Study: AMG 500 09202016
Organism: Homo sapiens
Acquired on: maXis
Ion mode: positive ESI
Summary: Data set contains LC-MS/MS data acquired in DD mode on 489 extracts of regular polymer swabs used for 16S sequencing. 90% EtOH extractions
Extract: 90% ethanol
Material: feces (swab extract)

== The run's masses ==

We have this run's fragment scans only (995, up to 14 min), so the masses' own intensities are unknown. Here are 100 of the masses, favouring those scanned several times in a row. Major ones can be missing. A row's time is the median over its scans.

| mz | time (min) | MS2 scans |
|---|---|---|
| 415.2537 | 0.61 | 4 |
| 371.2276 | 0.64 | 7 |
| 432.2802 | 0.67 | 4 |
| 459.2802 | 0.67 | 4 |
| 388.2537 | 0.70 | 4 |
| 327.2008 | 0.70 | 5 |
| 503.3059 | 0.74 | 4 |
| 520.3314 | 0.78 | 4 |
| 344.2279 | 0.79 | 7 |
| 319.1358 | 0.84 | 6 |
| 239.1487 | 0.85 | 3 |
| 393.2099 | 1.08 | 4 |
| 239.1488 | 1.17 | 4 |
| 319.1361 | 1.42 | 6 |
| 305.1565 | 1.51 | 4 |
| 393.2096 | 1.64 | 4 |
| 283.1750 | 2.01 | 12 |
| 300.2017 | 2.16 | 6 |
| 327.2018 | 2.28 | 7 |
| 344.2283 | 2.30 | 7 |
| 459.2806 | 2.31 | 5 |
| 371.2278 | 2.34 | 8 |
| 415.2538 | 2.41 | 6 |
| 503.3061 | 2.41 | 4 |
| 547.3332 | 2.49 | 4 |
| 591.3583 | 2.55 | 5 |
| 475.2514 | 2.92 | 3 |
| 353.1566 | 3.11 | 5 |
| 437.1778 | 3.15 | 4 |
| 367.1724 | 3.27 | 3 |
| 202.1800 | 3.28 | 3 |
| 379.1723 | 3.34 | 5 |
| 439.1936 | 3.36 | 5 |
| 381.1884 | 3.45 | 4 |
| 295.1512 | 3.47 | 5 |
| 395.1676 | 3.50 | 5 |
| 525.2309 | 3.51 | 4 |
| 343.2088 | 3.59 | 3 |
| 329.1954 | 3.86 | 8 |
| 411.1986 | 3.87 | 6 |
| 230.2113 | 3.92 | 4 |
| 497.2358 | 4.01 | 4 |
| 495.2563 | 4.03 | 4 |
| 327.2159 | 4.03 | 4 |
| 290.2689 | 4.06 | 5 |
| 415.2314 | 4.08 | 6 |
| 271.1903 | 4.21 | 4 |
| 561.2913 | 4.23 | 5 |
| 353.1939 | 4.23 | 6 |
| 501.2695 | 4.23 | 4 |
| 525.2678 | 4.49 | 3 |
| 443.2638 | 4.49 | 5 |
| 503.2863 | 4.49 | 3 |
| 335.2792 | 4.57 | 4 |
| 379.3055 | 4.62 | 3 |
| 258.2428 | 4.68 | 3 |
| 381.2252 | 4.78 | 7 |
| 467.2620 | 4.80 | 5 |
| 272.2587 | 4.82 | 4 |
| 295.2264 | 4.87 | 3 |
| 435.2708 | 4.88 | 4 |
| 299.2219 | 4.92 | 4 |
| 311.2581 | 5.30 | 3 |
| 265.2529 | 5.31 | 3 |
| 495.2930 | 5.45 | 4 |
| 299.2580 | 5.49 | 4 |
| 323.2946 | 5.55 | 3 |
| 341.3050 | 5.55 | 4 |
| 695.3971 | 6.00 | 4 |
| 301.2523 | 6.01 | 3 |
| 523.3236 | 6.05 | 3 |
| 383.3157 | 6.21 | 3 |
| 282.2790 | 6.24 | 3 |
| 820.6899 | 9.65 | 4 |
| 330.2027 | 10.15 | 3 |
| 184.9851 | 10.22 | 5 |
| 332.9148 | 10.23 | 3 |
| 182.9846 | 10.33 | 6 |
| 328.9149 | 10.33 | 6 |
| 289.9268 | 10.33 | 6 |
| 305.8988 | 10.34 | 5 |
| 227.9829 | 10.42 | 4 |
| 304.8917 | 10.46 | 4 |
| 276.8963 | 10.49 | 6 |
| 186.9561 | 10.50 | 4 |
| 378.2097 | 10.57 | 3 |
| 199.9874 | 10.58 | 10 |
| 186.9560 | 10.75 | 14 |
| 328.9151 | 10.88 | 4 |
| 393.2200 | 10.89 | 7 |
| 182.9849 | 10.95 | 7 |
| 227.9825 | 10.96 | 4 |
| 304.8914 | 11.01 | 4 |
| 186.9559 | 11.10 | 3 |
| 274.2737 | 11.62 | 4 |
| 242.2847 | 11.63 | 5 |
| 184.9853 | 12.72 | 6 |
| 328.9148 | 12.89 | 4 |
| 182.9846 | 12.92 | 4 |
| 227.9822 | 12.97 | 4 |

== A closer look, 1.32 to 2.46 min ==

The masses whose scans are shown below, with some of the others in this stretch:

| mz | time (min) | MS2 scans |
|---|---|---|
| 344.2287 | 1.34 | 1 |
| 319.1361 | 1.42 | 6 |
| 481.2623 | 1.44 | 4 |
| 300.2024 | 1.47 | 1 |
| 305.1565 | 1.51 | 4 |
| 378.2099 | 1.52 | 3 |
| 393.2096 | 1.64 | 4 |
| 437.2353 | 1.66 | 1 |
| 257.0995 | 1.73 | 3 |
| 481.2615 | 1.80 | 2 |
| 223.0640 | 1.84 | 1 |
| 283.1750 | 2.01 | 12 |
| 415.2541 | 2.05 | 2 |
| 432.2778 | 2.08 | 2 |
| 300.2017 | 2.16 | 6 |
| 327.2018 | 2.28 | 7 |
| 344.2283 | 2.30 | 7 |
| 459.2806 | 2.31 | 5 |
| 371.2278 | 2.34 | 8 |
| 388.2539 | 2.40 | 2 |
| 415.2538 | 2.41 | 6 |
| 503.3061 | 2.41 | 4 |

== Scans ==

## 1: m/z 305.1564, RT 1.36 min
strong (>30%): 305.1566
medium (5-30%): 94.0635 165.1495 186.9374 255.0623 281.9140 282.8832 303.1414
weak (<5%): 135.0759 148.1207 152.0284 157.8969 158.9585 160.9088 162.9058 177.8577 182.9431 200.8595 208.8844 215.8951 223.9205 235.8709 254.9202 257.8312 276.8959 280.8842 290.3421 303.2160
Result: Tentative composition C12H26NaO7+. This ion alone may not settle the call.

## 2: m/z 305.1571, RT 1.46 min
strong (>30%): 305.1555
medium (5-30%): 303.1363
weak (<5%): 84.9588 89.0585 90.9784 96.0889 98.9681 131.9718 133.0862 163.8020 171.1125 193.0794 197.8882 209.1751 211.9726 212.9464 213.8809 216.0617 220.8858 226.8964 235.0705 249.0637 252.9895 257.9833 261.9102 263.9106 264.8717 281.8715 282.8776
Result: Tentative composition C12H26NaO7+. This ion alone may not settle the call.

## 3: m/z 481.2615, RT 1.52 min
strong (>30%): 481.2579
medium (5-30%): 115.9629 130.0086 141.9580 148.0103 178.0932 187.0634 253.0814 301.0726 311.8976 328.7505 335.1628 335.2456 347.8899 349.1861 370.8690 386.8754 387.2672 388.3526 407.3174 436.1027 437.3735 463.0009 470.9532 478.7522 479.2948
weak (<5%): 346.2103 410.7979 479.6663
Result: Composition C20H42NaO11+; not identified further. This ion alone may not settle the call.

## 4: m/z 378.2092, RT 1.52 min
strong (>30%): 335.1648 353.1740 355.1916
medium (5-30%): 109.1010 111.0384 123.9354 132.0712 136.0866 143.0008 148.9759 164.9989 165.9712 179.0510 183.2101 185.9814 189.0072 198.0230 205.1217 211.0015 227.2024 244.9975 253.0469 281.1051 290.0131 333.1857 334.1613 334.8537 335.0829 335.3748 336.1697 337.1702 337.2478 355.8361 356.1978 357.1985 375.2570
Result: Losses from the precursor: CH3NO to 333.1857. Small ions: 109.1010 C8H13+.

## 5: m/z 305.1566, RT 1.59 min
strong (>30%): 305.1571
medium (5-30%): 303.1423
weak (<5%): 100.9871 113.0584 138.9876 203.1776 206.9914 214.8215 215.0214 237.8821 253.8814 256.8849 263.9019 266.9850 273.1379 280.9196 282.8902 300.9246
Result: Tentative composition C12H26NaO7+. This ion alone may not settle the call.

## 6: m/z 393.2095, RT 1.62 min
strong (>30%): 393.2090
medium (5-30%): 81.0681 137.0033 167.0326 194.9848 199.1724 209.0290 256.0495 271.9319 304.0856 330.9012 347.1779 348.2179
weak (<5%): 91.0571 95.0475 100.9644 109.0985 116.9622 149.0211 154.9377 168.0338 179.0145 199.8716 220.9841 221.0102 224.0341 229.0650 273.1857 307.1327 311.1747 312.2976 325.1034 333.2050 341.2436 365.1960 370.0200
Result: Tentative composition C16H34NaO9+. This ion alone may not settle the call.

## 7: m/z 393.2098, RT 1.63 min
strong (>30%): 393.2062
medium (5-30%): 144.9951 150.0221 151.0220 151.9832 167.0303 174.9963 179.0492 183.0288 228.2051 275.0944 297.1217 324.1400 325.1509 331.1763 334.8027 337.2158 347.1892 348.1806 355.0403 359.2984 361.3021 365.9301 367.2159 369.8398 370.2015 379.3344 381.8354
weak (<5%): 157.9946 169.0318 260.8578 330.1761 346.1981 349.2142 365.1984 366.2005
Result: Tentative composition C16H34NaO9+. This ion alone may not settle the call.

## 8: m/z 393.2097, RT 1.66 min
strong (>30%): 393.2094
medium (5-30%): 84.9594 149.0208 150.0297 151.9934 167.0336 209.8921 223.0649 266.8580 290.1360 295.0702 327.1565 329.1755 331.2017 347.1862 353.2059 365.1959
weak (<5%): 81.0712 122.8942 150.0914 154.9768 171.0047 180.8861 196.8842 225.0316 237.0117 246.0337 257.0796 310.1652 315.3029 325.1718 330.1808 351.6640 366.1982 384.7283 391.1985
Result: Composition C16H34NaO9+; not identified further. This ion alone may not settle the call.

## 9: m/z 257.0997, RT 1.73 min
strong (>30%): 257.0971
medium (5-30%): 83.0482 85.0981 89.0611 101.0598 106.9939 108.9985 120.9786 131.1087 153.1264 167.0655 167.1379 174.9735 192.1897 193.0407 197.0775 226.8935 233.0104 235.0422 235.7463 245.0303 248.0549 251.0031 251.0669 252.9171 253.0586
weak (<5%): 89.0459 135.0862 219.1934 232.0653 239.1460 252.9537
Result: Losses from the precursor: C2H4O2 to 197.0775. Small ions: 101.0598 C5H9O2+.

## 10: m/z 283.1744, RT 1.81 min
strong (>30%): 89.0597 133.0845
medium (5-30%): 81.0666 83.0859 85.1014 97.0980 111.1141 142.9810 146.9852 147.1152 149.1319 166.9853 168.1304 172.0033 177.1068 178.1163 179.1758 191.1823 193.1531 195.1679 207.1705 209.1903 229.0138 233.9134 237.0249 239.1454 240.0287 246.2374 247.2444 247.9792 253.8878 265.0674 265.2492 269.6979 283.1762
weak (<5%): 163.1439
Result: Tentatively Hexaethylene glycol, OCCOCCOCCOCCOCCOCCO (C12H26O7, [M+H]+). Much of the strong signal is not assigned to this ion.

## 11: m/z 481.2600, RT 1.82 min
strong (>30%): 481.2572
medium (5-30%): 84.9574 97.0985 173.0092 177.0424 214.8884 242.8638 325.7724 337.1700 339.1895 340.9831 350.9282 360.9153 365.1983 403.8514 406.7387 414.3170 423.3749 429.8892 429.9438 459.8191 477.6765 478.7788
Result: Composition C20H42NaO11+; not identified further. This ion alone may not settle the call. Much of the strong signal is not assigned to this ion.

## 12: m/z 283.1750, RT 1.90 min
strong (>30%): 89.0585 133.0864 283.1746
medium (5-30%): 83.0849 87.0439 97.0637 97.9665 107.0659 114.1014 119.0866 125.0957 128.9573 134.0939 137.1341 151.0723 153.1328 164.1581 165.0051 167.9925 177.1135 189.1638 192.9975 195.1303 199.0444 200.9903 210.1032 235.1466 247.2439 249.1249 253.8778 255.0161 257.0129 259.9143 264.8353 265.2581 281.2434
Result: Tentatively Hexaethylene glycol, OCCOCCOCCOCCOCCOCCO (C12H26O7, [M+H]+).

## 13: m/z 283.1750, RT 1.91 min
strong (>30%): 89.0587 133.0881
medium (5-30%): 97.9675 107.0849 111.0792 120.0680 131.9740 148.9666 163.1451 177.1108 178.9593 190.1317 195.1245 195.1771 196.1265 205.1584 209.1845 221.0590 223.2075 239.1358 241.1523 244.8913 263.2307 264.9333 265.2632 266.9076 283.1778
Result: Tentatively Hexaethylene glycol, OCCOCCOCCOCCOCCOCCO (C12H26O7, [M+H]+). Much of the strong signal is not assigned to this ion.

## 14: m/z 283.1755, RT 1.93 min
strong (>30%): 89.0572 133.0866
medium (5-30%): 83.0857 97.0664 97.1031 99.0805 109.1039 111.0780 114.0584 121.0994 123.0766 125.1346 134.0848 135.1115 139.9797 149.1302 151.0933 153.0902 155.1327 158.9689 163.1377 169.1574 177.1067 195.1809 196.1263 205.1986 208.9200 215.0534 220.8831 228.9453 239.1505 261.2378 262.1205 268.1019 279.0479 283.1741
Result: Tentative composition C12H27O7+. Much of the strong signal is not assigned to this ion.

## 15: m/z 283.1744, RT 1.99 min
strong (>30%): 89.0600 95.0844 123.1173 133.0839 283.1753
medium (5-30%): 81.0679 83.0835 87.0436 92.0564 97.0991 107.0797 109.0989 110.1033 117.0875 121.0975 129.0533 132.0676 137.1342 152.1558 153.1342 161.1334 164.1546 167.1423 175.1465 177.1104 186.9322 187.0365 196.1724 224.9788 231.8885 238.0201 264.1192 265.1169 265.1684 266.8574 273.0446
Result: Tentatively Hexaethylene glycol, OCCOCCOCCOCCOCCOCCO (C12H26O7, [M+H]+).

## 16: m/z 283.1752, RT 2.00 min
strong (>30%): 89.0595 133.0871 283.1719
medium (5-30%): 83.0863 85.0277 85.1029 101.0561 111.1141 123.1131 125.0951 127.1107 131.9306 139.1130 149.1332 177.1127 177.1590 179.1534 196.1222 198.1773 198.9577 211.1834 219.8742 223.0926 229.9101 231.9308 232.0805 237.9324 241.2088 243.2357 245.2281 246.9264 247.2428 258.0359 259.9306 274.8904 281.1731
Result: Tentative composition C12H27O7+. Much of the strong signal is not assigned to this ion.

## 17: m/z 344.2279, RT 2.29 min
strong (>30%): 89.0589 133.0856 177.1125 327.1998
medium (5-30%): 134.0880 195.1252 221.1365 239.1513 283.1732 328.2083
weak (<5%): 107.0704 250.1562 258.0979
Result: Composition C14H34NO8+; not identified further. Estimated probability 1.00. Likely class: Organooxygen compounds.
Assigned peaks:
- 89.0589: C4H9O2+
- 133.0856: C6H13O3+
- 177.1125: C11H15NO+•
- 283.1732: C12H27O7+ loss of C2H7NO
- 327.1998: C14H31O8+ loss of NH3

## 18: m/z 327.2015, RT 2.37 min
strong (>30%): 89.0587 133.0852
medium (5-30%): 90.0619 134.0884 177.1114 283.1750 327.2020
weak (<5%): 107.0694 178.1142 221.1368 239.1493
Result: Composition C14H31O8+; not identified further. Estimated probability 1.00. Likely class: Organooxygen compounds. Possibly formed in the source.
Assigned peaks:
- 89.0587: C4H9O2+
- 107.0694: C4H11O3+
- 133.0852: C6H13O3+
- 177.1114: C8H17O4+
- 283.1750: C12H27O7+ loss of C2H4O
- 327.2020: C14H31O8+ precursor

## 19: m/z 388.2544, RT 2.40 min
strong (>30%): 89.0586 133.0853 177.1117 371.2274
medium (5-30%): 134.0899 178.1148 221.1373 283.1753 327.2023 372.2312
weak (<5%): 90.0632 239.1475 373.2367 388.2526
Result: C16H34O9, seen as [M+NH4]+; assigned to Octaethylene glycol, OCCOCCOCCOCCOCCOCCOCCOCCO. Estimated probability 0.91.
Candidates for C16H34O9 [M+NH4]+, with the chance of each:
- Octaethylene glycol, OCCOCCOCCOCCOCCOCCOCCOCCO (0.91)
- something else (0.09)
Assigned peaks:
- 89.0586: C4H9O2+
- 133.0853: C6H13O3+
- 177.1117: C8H17O4+
- 371.2274: C16H35O9+ loss of NH3
- 388.2526: C16H38NO9+ precursor

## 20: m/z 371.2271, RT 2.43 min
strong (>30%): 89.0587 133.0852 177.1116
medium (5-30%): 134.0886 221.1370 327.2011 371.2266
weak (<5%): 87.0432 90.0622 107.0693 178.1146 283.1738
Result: Elutes with scan 19, and the two masses fit one molecule, C16H34O9, as [M+NH4]+ there and [M+H]+ here. That would make the ion C16H35O9+.
Assigned peaks:
- 89.0587: C4H9O2+
- 133.0852: C6H13O3+
- 177.1116: C8H17O4+
- 221.1370: C10H21O5+
- 327.2011: C14H31O8+ loss of C2H4O
- 371.2266: C16H35O9+ precursor

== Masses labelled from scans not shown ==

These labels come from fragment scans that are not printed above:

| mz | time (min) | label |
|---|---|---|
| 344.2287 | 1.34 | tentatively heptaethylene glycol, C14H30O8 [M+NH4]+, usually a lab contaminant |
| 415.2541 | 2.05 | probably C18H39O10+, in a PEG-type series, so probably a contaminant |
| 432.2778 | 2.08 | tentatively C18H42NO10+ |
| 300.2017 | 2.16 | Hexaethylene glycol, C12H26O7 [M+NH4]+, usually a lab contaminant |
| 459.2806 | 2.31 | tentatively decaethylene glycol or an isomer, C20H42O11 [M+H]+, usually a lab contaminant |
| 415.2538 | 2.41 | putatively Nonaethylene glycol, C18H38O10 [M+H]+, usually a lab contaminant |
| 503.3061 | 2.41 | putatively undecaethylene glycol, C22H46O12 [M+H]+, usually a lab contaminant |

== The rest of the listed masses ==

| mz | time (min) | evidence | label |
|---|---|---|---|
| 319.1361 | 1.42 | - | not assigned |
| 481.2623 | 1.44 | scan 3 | probably C20H42NaO11+ |
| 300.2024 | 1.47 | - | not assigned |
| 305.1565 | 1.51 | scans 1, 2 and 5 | tentatively C12H26NaO7+ |
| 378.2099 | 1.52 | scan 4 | not assigned |
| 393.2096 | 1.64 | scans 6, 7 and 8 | tentatively C16H34NaO9+ |
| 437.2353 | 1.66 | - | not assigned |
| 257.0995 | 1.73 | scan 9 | not assigned |
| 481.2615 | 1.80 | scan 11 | probably C20H42NaO11+ (the spectrum may be mixed) |
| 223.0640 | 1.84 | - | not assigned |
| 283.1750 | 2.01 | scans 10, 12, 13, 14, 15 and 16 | tentatively Hexaethylene glycol, C12H26O7 [M+H]+ (the spectrum may be mixed), usually a lab contaminant |
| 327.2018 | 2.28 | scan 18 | C14H31O8+, in a PEG-type series, so probably a contaminant |
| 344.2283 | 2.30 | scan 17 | C14H34NO8+ |
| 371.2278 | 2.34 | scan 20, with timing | probably [M+H]+ of the molecule that gives 388.2539 (Octaethylene glycol), usually a lab contaminant |
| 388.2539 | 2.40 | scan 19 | Octaethylene glycol, C16H34O9 [M+NH4]+, usually a lab contaminant |

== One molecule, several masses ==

- At 2.40 min, 2 masses probably come from one molecule, Octaethylene glycol (C16H34O9), usually a lab contaminant: 388.2539 [M+NH4]+ and 371.2278 [M+H]+.